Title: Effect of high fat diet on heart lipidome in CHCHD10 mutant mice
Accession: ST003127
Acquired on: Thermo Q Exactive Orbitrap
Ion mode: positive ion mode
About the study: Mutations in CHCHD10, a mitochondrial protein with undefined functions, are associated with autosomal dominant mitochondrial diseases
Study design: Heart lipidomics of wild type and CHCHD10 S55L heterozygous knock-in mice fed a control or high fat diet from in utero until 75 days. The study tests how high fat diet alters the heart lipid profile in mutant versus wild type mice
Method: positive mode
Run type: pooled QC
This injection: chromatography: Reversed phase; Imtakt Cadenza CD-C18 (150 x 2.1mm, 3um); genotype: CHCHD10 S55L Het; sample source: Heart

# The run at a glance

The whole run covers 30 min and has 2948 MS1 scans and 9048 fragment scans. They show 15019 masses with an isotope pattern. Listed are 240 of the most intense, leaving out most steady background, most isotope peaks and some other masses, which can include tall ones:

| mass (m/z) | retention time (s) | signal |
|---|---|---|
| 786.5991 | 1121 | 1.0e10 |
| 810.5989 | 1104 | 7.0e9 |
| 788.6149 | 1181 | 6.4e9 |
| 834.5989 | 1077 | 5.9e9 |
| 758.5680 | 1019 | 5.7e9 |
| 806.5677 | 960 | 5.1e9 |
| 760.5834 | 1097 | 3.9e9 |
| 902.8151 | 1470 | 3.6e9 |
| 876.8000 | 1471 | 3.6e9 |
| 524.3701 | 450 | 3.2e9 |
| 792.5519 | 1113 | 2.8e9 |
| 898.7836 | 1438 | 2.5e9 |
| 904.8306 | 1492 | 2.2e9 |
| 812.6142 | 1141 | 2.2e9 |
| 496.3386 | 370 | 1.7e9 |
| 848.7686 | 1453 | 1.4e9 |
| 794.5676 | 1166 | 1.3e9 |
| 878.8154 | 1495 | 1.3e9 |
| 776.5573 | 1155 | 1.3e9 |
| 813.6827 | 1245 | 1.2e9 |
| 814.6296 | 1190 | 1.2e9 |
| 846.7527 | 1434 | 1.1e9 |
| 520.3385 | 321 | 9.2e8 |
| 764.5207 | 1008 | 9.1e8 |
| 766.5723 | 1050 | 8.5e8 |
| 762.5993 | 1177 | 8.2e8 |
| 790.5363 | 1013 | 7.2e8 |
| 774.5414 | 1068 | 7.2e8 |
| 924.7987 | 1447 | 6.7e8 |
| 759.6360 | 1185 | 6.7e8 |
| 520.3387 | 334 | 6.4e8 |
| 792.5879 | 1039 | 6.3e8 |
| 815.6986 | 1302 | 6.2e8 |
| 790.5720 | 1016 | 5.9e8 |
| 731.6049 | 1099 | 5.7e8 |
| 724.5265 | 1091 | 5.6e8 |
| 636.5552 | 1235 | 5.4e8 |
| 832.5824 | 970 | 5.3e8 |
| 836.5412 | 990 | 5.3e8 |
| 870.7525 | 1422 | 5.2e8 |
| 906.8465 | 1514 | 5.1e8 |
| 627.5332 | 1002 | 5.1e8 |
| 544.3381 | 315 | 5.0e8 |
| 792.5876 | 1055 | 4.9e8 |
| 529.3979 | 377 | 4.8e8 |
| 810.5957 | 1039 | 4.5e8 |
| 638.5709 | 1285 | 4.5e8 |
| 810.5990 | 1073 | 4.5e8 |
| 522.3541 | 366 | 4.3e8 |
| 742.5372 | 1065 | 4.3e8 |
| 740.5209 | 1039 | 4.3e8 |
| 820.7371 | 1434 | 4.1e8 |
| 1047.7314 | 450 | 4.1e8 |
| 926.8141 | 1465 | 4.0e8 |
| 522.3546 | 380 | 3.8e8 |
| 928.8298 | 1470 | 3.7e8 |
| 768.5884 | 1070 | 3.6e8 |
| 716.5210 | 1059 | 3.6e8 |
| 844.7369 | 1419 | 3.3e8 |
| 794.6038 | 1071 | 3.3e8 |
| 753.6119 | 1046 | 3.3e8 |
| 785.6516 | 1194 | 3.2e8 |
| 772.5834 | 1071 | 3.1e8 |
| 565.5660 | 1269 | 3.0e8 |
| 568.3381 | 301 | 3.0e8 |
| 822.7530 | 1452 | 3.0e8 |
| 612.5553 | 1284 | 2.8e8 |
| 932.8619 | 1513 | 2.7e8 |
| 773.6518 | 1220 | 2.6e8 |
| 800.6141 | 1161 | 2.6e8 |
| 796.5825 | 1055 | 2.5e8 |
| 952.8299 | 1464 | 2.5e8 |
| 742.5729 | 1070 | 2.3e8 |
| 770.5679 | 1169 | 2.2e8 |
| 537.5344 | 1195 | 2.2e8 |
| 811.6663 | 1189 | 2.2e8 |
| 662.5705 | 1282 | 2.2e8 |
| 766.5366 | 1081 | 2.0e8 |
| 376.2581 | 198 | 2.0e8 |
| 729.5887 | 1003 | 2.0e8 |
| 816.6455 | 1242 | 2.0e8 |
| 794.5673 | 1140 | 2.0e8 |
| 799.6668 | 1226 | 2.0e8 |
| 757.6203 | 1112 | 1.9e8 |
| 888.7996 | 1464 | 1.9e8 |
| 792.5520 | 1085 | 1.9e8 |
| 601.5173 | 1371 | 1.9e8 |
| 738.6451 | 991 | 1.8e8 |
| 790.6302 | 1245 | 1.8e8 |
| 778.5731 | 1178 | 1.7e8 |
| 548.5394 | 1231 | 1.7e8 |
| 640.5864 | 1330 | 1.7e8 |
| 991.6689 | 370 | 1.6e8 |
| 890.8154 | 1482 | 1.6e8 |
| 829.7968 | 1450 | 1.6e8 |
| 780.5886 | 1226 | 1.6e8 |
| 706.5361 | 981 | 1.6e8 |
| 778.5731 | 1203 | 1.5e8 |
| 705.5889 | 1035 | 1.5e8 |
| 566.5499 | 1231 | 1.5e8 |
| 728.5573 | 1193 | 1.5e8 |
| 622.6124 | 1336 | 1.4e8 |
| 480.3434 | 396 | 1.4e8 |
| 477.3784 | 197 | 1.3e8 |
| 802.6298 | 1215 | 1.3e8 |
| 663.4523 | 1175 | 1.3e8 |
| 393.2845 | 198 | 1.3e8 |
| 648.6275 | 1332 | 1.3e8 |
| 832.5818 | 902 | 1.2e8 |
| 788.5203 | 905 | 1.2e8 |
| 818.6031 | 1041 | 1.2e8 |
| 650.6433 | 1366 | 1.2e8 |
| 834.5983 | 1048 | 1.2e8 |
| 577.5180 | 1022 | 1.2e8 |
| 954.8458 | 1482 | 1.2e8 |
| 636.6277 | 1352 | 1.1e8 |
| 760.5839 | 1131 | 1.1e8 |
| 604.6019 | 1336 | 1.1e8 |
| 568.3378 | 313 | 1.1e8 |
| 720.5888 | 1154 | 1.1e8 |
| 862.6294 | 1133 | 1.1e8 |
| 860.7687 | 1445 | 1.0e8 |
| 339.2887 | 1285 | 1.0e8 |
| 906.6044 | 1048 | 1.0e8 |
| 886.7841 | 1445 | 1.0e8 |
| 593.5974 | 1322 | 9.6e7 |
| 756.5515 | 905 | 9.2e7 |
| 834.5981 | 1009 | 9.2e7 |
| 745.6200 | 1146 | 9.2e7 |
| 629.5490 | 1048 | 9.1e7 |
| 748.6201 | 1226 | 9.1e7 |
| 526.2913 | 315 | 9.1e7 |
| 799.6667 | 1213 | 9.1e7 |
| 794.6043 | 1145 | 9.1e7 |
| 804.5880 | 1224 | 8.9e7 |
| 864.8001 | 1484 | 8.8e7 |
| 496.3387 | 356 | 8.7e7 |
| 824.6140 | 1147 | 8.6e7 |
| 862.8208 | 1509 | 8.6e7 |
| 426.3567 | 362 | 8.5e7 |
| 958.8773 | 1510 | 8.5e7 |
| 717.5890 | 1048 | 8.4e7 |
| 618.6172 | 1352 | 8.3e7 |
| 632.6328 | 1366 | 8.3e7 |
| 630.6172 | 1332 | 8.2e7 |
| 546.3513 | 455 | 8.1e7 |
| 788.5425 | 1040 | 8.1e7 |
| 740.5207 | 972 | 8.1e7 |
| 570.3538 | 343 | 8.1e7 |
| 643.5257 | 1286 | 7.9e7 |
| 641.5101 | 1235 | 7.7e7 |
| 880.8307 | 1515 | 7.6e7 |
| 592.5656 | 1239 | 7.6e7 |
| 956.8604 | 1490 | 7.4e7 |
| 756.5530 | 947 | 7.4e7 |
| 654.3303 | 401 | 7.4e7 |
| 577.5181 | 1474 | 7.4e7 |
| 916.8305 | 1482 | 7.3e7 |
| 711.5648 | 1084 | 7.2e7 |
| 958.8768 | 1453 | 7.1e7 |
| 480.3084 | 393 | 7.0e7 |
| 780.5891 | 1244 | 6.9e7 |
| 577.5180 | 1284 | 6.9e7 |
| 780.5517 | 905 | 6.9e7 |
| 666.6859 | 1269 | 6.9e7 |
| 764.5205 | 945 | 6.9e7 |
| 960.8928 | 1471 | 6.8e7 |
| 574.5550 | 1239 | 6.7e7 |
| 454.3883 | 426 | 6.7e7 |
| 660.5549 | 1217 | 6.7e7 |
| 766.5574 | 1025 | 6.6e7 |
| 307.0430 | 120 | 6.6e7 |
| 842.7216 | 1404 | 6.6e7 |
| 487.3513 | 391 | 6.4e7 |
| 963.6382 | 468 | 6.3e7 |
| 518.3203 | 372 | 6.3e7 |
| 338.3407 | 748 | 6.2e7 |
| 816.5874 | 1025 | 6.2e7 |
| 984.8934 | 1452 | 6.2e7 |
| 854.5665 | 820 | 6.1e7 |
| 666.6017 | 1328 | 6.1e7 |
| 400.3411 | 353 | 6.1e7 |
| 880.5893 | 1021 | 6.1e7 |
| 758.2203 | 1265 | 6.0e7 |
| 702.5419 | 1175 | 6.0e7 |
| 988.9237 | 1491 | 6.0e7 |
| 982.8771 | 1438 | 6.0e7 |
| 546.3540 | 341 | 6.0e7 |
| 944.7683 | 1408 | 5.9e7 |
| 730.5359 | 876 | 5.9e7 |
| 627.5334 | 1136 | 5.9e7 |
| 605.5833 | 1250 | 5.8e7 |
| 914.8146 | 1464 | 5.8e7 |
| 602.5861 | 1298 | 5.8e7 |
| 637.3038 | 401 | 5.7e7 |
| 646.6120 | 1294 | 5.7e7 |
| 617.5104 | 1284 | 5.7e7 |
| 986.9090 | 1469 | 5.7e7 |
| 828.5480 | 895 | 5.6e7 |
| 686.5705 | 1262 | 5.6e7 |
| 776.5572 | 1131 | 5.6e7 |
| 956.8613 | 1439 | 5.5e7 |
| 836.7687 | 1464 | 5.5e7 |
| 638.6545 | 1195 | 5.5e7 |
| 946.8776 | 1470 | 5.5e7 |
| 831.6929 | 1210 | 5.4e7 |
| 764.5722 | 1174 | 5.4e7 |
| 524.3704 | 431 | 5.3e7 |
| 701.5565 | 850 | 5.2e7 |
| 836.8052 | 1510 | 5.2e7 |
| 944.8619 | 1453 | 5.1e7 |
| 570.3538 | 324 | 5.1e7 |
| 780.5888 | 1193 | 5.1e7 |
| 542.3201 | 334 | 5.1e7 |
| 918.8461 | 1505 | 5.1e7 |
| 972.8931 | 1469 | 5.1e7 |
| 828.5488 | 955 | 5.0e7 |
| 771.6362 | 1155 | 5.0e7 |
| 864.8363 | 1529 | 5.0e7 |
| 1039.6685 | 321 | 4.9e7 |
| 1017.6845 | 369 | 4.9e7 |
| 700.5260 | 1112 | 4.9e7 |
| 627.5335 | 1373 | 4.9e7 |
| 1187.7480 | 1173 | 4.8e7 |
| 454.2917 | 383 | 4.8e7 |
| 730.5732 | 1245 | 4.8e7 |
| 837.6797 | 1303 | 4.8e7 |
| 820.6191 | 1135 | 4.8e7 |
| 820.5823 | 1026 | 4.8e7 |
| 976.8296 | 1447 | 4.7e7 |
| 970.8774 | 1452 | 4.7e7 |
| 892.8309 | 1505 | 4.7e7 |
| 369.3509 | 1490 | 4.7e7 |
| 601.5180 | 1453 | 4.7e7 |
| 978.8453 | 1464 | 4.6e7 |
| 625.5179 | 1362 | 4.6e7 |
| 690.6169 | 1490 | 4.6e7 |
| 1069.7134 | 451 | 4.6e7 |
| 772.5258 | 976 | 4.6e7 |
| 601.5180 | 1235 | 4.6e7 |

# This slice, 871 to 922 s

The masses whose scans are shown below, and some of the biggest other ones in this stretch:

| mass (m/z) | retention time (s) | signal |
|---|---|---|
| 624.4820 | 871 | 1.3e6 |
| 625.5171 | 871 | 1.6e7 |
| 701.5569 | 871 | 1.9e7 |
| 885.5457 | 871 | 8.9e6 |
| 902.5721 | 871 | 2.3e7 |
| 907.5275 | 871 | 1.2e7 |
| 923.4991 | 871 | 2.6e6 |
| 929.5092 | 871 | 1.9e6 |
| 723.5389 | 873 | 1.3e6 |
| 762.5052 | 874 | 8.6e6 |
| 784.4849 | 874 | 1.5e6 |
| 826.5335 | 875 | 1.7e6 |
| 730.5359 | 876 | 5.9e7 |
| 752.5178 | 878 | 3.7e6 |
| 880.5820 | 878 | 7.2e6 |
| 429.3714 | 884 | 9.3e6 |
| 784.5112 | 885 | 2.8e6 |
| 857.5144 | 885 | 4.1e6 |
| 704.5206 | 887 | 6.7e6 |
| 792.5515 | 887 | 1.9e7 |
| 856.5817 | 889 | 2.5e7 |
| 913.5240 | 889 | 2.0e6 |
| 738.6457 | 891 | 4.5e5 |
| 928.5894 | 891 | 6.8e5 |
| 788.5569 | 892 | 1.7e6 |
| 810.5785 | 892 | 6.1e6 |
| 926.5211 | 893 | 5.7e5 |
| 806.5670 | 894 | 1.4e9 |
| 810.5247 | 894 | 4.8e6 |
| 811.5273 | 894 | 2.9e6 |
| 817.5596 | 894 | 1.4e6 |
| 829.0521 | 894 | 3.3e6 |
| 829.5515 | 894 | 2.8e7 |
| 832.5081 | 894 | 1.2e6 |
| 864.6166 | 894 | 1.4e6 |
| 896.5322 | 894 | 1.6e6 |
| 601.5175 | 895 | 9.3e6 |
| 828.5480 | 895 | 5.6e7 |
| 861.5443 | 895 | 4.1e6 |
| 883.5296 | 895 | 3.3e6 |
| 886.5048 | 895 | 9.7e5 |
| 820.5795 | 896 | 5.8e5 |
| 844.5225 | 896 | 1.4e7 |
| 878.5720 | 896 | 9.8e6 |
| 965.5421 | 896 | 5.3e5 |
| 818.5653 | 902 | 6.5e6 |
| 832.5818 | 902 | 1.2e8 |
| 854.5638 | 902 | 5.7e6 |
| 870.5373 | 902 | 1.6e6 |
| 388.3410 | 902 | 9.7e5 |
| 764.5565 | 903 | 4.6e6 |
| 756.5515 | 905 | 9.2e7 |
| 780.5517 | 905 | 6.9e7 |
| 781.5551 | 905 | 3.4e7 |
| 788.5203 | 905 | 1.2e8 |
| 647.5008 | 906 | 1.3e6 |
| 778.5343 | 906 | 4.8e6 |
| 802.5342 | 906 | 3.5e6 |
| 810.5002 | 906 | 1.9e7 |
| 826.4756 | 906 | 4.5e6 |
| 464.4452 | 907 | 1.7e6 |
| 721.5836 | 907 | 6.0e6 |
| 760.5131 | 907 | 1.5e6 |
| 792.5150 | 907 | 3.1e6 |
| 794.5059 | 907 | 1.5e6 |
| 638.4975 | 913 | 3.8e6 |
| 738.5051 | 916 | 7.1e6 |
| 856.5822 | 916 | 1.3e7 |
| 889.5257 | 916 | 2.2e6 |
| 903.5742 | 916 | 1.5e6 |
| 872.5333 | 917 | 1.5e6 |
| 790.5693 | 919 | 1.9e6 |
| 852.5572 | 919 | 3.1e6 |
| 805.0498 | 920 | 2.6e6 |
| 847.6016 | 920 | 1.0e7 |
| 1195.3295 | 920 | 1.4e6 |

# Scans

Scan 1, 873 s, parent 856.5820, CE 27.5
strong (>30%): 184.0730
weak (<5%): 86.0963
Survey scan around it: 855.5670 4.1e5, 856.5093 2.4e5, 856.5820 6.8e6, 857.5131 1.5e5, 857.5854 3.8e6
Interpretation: [M+H]+ of PC 42:9, C50H82NO8P (rule-based lipid annotation). Sum composition; the individual chains are not resolved.
Assigned peaks:
- 86.0963 = C5H12N+

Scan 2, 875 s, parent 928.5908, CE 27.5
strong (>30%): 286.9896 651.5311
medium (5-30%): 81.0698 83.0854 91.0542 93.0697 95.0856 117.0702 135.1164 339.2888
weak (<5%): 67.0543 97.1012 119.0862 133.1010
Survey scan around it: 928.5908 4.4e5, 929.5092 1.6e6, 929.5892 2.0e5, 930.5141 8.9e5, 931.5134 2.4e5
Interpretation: PI 40:6, C49H83O13P, [M+NH4]+; phosphatidylinositol by its class-specific fragments.
Assigned peaks:
- 651.5311 = C36H76O7P+
- 339.2888 = C21H39O3+
- 135.1164 = C10H15+
- 133.1010 = C10H13+
- 119.0862 = C9H11+
- 117.0702 = C9H9+
- 97.1012 = C7H13+
- 95.0856 = C7H11+
- 93.0697 = C7H9+
- 91.0542 = C7H7+
- 83.0854 = C6H11+
- 81.0698 = C6H9+
- 67.0543 = C5H7+

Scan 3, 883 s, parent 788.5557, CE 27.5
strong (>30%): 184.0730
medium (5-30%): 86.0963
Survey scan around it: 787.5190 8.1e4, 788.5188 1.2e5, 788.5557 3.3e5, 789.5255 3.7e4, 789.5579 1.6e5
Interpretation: A weak lead: PC O-38:7;O, C46H80NO8P, [M+H-H2O]+. Estimated probability 0.67.
Assigned peaks:
- 86.0963 = C5H12N+

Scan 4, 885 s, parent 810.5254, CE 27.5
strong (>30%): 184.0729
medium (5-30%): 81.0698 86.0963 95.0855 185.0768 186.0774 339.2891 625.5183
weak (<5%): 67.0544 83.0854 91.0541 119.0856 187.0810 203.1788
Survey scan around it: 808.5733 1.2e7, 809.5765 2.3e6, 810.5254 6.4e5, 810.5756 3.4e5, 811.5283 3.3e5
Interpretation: Ion C44H77NO10P+, likely [M+H]+ of C44H76NO10P; structure open. Estimated probability 0.95. Likely class: Glycerophospholipids.
Assigned peaks:
- 625.5183 = C41H69O4+
- 339.2891 = C21H39O3+
- 119.0856 = C9H11+
- 95.0855 = C7H11+
- 91.0541 = C7H7+
- 86.0963 = C5H12N+
- 81.0698 = C6H9+

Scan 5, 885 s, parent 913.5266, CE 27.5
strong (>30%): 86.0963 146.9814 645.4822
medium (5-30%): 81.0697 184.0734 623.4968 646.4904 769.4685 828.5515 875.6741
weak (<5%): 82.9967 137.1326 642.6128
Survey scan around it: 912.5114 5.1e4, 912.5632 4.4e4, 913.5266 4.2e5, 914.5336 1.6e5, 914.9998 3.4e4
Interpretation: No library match. No confident formula. By mass alone: 86.0963 C5H12N+, 81.0697 C6H9+.

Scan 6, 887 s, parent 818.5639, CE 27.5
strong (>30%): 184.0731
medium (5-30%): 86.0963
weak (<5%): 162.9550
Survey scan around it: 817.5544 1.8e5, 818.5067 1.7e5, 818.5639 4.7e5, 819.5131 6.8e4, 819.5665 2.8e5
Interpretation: The ion is C47H81NO8P+. Estimated probability 0.94. Likely class: Glycerophospholipids.
Assigned peaks:
- 86.0963 = C5H12N+

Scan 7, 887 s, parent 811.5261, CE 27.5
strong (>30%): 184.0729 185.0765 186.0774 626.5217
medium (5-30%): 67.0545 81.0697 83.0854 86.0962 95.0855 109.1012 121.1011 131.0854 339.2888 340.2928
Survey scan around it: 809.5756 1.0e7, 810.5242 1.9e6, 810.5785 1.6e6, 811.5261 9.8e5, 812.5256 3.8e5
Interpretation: Probably PS 38:5, C44H76NO10P, as [M+H]+. The selected precursor is its M+1 isotope peak. Estimated probability 0.84.

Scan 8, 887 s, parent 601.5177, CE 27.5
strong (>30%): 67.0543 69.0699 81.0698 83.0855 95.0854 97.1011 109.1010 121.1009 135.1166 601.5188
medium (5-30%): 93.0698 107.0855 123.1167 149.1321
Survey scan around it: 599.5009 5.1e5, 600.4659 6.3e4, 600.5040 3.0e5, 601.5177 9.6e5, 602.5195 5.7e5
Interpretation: The ion is C39H69O4+. Estimated probability 0.99. Likely class: Glycerolipids.
Assigned peaks:
- 601.5188 = precursor
- 149.1321 = C11H17+
- 135.1166 = C10H15+
- 123.1167 = C9H15+
- 121.1009 = C9H13+
- 109.1010 = C8H13+
- 107.0855 = C8H11+
- 97.1011 = C7H13+
- 95.0854 = C7H11+
- 93.0698 = C7H9+
- 83.0855 = C6H11+
- 81.0698 = C6H9+
- 69.0699 = C5H9+
- 67.0543 = C5H7+

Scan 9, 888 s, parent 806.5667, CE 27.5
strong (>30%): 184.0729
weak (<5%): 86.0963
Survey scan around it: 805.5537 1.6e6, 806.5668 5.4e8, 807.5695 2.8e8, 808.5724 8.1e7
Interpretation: [M+H]+ of PC 38:6, C46H80NO8P. Estimated probability 0.96.

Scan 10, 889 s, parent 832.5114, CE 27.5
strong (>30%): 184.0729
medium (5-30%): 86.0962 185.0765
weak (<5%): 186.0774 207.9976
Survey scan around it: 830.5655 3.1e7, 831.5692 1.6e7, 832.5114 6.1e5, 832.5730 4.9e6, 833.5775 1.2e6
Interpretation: Comes out with scan 4, and the two masses fit one molecule, C44H76NO10P, as [M+H]+ there and [M+Na]+ here. The ion is then C44H76NNaO10P+.
Assigned peaks:
- 207.9976 = C3H8NNaO6P+
- 86.0962 = C5H12N+

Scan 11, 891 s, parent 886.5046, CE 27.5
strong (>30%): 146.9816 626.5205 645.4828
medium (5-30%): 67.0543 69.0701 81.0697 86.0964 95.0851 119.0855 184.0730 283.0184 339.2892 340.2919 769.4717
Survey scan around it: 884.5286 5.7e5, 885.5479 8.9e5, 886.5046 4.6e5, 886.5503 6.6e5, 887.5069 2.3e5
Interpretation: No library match. No confident formula. By mass alone: 119.0855 C9H11+, 95.0851 C7H11+, 86.0964 C5H12N+, 81.0697 C6H9+, 69.0701 C5H9+, 67.0543 C5H7+. The spectrum may be mixed.

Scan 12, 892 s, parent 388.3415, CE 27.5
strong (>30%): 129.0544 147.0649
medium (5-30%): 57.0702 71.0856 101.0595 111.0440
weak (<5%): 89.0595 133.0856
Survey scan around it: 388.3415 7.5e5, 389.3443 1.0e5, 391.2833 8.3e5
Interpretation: The ion is C22H46NO4+. Estimated probability 1.00. Likely class: Fatty Acyls.
Assigned peaks:
- 147.0649 = C6H11O4+
- 129.0544 = C6H9O3+
- 111.0440 = C6H7O2+
- 101.0595 = C5H9O2+
- 71.0856 = C5H11+
- 57.0702 = C4H9+

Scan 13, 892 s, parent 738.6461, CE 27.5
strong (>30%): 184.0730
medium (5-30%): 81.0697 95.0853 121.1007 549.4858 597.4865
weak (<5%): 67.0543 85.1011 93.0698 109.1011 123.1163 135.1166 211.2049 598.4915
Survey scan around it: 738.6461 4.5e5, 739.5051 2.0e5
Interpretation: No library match. No confident formula. By mass alone: 121.1007 C9H13+, 95.0853 C7H11+, 81.0697 C6H9+.

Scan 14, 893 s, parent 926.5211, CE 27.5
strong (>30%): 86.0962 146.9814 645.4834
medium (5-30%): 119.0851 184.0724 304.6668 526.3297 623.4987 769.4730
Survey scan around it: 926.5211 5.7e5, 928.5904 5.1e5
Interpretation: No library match. No confident formula. By mass alone: 119.0851 C9H11+, 86.0962 C5H12N+.

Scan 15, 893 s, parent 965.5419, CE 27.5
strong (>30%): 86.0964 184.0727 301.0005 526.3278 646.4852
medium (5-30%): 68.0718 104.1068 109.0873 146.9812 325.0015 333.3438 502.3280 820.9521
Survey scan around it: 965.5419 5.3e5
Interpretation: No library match. No confident formula. By mass alone: 104.1068 C5H14NO+, 86.0964 C5H12N+.

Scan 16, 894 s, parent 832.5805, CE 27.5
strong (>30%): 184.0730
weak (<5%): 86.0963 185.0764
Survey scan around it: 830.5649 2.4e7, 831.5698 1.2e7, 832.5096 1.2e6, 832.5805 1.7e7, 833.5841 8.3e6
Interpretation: phosphatidylcholine; PC 40:7; C48H82NO8P; [M+H]+.

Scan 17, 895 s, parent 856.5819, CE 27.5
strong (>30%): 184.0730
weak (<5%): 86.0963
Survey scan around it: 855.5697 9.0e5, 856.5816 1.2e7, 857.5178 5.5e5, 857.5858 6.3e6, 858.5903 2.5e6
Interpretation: [M+H]+ of PC 42:9, C50H82NO8P. Estimated probability 0.97.
Assigned peaks:
- 86.0963 = C5H12N+

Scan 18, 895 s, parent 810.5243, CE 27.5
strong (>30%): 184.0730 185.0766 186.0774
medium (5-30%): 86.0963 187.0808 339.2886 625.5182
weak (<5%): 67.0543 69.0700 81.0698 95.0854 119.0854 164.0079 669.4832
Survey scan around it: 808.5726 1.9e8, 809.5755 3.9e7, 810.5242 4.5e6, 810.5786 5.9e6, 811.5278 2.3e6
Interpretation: The ion is C44H77NO10P+. Estimated probability 1.00. Likely class: Glycerophospholipids.
Assigned peaks:
- 339.2886 = C21H39O3+
- 95.0854 = C7H11+
- 86.0963 = C5H12N+
Structure candidates, most likely first:
- CCCCCCCCCCCCCCCC(=O)OCC(COP(=O)([O-])OCC[N+](C)(C)C)OC(=O)CCCC=CCC1C=CC(=O)C1=CC1OC1CCCCC as [M+H]+ 0.10
- CCCCCC(=O)C=CC=CCCCCCCCC(=O)OCC(COP(=O)(O)OCC[N+](C)(C)C)OC(=O)CCCCCCCCc1oc(CCC)c(C)c1C as [M+H]+ 0.09
- CCC=CCC(O)C=CC=CCCCCCCCC(=O)OC(COC(=O)CCCCCCCCc1oc(CCC)c(C)c1C)COP(=O)(O)OCC[N+](C)(C)C as [M+H]+ 0.07
- CCC=CCC=CC=CC(O)CCCCCCCC(=O)OC(COC(=O)CCCCCCCCc1oc(CCC)c(C)c1C)COP(=O)(O)OCC[N+](C)(C)C as [M+H]+ 0.07
- CCCCCC=CC=CC(=O)CCCCCCCC(=O)OCC(COP(=O)(O)OCC[N+](C)(C)C)OC(=O)CCCCCCCCc1oc(CCC)c(C)c1C as [M+H]+ 0.07
- other 0.60

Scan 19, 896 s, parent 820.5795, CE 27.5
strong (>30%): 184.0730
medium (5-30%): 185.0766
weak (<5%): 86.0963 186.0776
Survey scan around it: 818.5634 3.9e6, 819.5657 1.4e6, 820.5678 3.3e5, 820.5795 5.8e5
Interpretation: The ion is C47H83NO8P+. Estimated probability 0.99. Likely class: Glycerophospholipids.
Assigned peaks:
- 86.0963 = C5H12N+

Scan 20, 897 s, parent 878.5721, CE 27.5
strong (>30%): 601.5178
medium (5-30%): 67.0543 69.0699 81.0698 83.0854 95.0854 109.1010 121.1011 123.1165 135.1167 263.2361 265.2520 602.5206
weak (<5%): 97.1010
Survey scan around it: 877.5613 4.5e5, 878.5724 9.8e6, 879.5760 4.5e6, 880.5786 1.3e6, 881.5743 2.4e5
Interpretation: Ion C45H85NO13P+, likely [M+NH4]+ of C45H81O13P; structure open. Estimated probability 0.75.
Assigned peaks:
- 601.5178 = C39H69O4+
- 265.2520 = C18H33O+
- 263.2361 = C18H31O+
- 135.1167 = C10H15+
- 123.1165 = C9H15+
- 121.1011 = C9H13+
- 109.1010 = C8H13+
- 97.1010 = C7H13+
- 95.0854 = C7H11+
- 83.0854 = C6H11+
- 81.0698 = C6H9+
- 69.0699 = C5H9+
- 67.0543 = C5H7+

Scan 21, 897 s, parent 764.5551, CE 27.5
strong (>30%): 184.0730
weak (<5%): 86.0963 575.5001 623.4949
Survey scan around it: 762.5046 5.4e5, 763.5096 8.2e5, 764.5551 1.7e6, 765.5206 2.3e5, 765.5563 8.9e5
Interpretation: Level 3: PC O-36:6 | C44H78NO7P | [M+H]+. Sum composition; the individual chains are not resolved.

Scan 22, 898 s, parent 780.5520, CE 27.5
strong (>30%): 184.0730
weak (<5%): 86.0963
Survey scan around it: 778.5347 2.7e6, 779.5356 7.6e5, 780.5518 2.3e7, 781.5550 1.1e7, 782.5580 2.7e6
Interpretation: Ion C44H79NO8P+, likely [M+H]+ of C44H78NO8P; structure open. Estimated probability 1.00. Likely class: Glycerophospholipids.

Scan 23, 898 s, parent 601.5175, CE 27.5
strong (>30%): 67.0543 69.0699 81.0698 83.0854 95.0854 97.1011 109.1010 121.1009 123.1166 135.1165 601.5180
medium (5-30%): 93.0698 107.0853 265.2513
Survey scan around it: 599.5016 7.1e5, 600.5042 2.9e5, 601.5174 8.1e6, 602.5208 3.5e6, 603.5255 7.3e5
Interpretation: The ion is C39H69O4+. Estimated probability 0.99. Likely class: Glycerolipids.
Assigned peaks:
- 601.5180 = precursor
- 265.2513 = C18H33O+
- 135.1165 = C10H15+
- 123.1166 = C9H15+
- 121.1009 = C9H13+
- 109.1010 = C8H13+
- 107.0853 = C8H11+
- 97.1011 = C7H13+
- 95.0854 = C7H11+
- 93.0698 = C7H9+
- 83.0854 = C6H11+
- 81.0698 = C6H9+
- 69.0699 = C5H9+
- 67.0543 = C5H7+

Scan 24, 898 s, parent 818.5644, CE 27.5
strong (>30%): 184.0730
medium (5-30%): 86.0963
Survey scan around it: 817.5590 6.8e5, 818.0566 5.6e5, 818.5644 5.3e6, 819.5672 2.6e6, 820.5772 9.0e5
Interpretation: The ion is C47H81NO8P+. Estimated probability 0.94. Likely class: Glycerophospholipids.
Assigned peaks:
- 86.0963 = C5H12N+

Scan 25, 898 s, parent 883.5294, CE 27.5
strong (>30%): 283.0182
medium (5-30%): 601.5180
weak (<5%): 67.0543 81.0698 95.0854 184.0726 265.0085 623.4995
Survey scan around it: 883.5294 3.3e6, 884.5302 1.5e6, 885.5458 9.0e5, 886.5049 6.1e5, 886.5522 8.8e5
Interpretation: Elutes with scan 20, and the two masses fit one molecule, C45H81O13P, as [M+NH4]+ there and [M+Na]+ here. That would make the ion C45H81NaO13P+.
Assigned peaks:
- 283.0182 = C6H13NaO9P+

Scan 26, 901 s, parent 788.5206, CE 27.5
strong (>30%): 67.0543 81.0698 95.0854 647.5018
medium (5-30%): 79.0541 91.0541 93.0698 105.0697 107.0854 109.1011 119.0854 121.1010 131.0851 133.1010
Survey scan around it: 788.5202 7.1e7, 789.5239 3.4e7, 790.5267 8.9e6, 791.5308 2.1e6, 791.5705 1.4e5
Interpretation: The ion is C45H75NO8P+. Estimated probability 1.00. Likely class: Glycerophospholipids.
Assigned peaks:
- 647.5018 = C43H67O4+
- 133.1010 = C10H13+
- 131.0851 = C10H11+
- 121.1010 = C9H13+
- 119.0854 = C9H11+
- 109.1011 = C8H13+
- 107.0854 = C8H11+
- 105.0697 = C8H9+
- 95.0854 = C7H11+
- 93.0698 = C7H9+
- 91.0541 = C7H7+
- 81.0698 = C6H9+
- 79.0541 = C6H7+
- 67.0543 = C5H7+

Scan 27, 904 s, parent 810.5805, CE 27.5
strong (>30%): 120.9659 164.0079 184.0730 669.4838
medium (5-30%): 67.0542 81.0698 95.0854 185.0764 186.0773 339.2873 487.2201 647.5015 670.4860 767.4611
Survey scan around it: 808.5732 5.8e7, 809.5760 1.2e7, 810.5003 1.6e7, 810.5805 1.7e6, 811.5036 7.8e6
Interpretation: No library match. No confident formula. By mass alone: 95.0854 C7H11+, 81.0698 C6H9+, 67.0542 C5H7+. The spectrum may be mixed.

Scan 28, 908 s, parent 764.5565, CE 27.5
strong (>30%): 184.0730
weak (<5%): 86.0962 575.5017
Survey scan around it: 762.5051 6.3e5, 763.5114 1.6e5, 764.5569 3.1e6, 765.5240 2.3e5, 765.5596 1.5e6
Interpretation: Ion C44H79NO7P+, likely [M+H]+ of C44H78NO7P; structure open. Estimated probability 0.79.

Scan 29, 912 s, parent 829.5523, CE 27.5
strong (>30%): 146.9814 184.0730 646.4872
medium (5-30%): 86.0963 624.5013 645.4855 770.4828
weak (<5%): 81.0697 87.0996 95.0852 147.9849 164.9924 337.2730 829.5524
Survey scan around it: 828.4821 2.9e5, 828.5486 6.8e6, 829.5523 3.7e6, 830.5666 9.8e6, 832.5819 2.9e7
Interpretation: Ion formula probably C46H80NNaO8P+. The selected precursor is its M+1 isotope peak. Estimated probability 0.56.

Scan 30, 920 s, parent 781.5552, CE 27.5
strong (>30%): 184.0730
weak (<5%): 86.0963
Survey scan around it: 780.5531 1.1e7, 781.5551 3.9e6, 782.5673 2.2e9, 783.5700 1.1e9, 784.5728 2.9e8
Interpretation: [M+H]+ of PC 36:5, C44H78NO8P. The selected precursor is its M+1 isotope peak. Estimated probability 0.93.

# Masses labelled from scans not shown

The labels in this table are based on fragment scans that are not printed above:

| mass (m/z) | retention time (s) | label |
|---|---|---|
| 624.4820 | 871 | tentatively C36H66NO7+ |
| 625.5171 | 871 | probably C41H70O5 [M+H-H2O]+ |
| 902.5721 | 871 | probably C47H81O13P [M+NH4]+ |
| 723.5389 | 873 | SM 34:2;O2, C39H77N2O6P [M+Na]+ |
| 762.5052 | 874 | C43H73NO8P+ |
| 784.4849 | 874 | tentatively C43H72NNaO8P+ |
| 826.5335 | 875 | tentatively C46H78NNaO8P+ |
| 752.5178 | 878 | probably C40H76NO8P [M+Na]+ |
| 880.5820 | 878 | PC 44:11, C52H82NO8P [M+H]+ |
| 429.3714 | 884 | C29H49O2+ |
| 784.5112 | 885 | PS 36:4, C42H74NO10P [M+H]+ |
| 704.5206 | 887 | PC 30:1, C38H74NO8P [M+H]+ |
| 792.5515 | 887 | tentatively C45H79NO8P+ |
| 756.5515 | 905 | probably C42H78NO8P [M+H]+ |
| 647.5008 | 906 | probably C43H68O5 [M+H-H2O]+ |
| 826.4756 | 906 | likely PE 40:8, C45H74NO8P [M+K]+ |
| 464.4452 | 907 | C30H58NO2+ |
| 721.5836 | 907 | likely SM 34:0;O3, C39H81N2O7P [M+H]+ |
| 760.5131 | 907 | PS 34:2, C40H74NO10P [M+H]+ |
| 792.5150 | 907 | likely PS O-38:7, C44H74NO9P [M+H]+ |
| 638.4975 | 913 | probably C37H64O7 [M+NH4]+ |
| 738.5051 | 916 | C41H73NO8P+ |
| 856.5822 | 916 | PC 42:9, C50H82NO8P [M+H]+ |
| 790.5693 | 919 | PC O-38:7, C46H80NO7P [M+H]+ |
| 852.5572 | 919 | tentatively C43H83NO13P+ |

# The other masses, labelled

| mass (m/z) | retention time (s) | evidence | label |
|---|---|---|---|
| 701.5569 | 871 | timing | probably [M+H]+ of the molecule that gives 723.5389 (SM 34:2;O2) |
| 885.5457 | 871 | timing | probably [M+H]+ of the molecule that gives 902.5721 (C47H81O13P) |
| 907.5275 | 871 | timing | probably [M+Na]+ of the molecule that gives 902.5721 (C47H81O13P) |
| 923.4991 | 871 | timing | probably [M+K]+ of the molecule that gives 902.5721 (C47H81O13P) |
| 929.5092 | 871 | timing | probably [M+2Na-H]+ of the molecule that gives 902.5721 (C47H81O13P) |
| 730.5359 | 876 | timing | probably [M+H]+ of the molecule that gives 752.5178 (C40H76NO8P) |
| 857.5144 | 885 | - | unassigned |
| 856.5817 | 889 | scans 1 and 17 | PC 42:9, C50H82NO8P [M+H]+ |
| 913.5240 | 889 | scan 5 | unassigned |
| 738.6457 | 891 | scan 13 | unassigned |
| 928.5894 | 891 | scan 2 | PI 40:6, C49H83O13P [M+NH4]+ |
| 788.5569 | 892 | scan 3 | tentatively PC O-38:7;O, C46H80NO8P [M+H-H2O]+ |
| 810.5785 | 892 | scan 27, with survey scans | probably an isotope peak of 806.5670 |
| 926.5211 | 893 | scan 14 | unassigned |
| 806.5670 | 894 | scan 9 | PC 38:6, C46H80NO8P [M+H]+ |
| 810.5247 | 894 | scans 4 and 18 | probably C44H76NO10P [M+H]+ |
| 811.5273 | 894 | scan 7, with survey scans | probably an isotope peak of 810.5247 |
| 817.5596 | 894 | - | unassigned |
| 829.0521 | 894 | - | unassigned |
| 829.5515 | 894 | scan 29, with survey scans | probably an isotope peak of 828.5480 |
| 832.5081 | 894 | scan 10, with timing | probably [M+Na]+ of the molecule that gives 810.5247 (C44H76NO10P) |
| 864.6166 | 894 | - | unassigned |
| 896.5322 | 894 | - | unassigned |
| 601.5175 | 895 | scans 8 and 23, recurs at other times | C39H69O4+ (perhaps background, or a peak's tail) |
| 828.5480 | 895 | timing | probably [M+Na]+ of the molecule that gives 806.5670 (PC 38:6) |
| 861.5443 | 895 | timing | probably [M+H]+ of the molecule that gives 878.5720 (C45H81O13P) |
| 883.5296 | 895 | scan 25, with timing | probably [M+Na]+ of the molecule that gives 878.5720 (C45H81O13P) |
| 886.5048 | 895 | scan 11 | unassigned |
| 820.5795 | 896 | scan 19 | C47H83NO8P+ |
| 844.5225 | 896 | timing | probably [M+K]+ of the molecule that gives 806.5670 (PC 38:6) |
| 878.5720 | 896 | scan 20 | probably C45H81O13P [M+NH4]+ |
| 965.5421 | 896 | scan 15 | unassigned |
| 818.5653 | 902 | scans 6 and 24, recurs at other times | C47H81NO8P+ (perhaps background, or a peak's tail) |
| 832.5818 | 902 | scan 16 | PC 40:7, C48H82NO8P [M+H]+ |
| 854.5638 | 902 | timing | probably [M+Na]+ of the molecule that gives 832.5818 (PC 40:7) |
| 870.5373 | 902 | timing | probably [M+K]+ of the molecule that gives 832.5818 (PC 40:7) |
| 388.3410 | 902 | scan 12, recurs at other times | C22H46NO4+ (perhaps background, or a peak's tail) |
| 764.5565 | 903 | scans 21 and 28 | PC O-36:6, C44H78NO7P [M+H]+ |
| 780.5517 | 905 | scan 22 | probably C44H78NO8P [M+H]+ |
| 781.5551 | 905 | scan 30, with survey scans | probably an isotope peak of 780.5517 |
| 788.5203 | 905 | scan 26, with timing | probably [M+H]+ of the molecule that gives 826.4756 (likely PE 40:8) |
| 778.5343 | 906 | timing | probably [M+Na]+ of the molecule that gives 756.5515 (C42H78NO8P) |
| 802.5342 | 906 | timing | probably [M+Na]+ of the molecule that gives 780.5517 (C44H78NO8P) |
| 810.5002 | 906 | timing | probably [M+Na]+ of the molecule that gives 826.4756 (likely PE 40:8) |
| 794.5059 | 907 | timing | probably [M+K]+ of the molecule that gives 756.5515 (C42H78NO8P) |
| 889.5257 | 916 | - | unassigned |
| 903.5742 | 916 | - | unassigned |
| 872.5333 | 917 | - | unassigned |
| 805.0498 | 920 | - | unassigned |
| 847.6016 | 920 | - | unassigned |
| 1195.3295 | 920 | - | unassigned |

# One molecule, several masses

- At 871 s, 5 masses probably come from one molecule, C47H81O13P: 902.5721 [M+NH4]+, 885.5457 [M+H]+, 907.5275 [M+Na]+, 923.4991 [M+K]+ and 929.5092 [M+2Na-H]+.
- At 873 s, 2 masses probably come from one molecule, SM 34:2;O2 (C39H77N2O6P): 723.5389 [M+Na]+ and 701.5569 [M+H]+.
- At 878 s, 2 masses probably come from one molecule, C40H76NO8P: 752.5178 [M+Na]+ and 730.5359 [M+H]+.
- At 894 s, 3 masses probably come from one molecule, PC 38:6 (C46H80NO8P): 806.5670 [M+H]+, 828.5480 [M+Na]+ and 844.5225 [M+K]+.
- At 894 s, 2 masses probably come from one molecule, C44H76NO10P: 810.5247 [M+H]+ and 832.5081 [M+Na]+.
- At 896 s, 3 masses probably come from one molecule, C45H81O13P: 878.5720 [M+NH4]+, 861.5443 [M+H]+ and 883.5296 [M+Na]+.
- At 902 s, 3 masses probably come from one molecule, PC 40:7 (C48H82NO8P): 832.5818 [M+H]+, 854.5638 [M+Na]+ and 870.5373 [M+K]+.
- At 905 s, 2 masses probably come from one molecule, C44H78NO8P: 780.5517 [M+H]+ and 802.5342 [M+Na]+.
- At 905 s, 3 masses probably come from one molecule, C42H78NO8P: 756.5515 [M+H]+, 778.5343 [M+Na]+ and 794.5059 [M+K]+.
- At 906 s, 3 masses probably come from one molecule, likely PE 40:8 (C45H74NO8P): 826.4756 [M+K]+, 788.5203 [M+H]+ and 810.5002 [M+Na]+.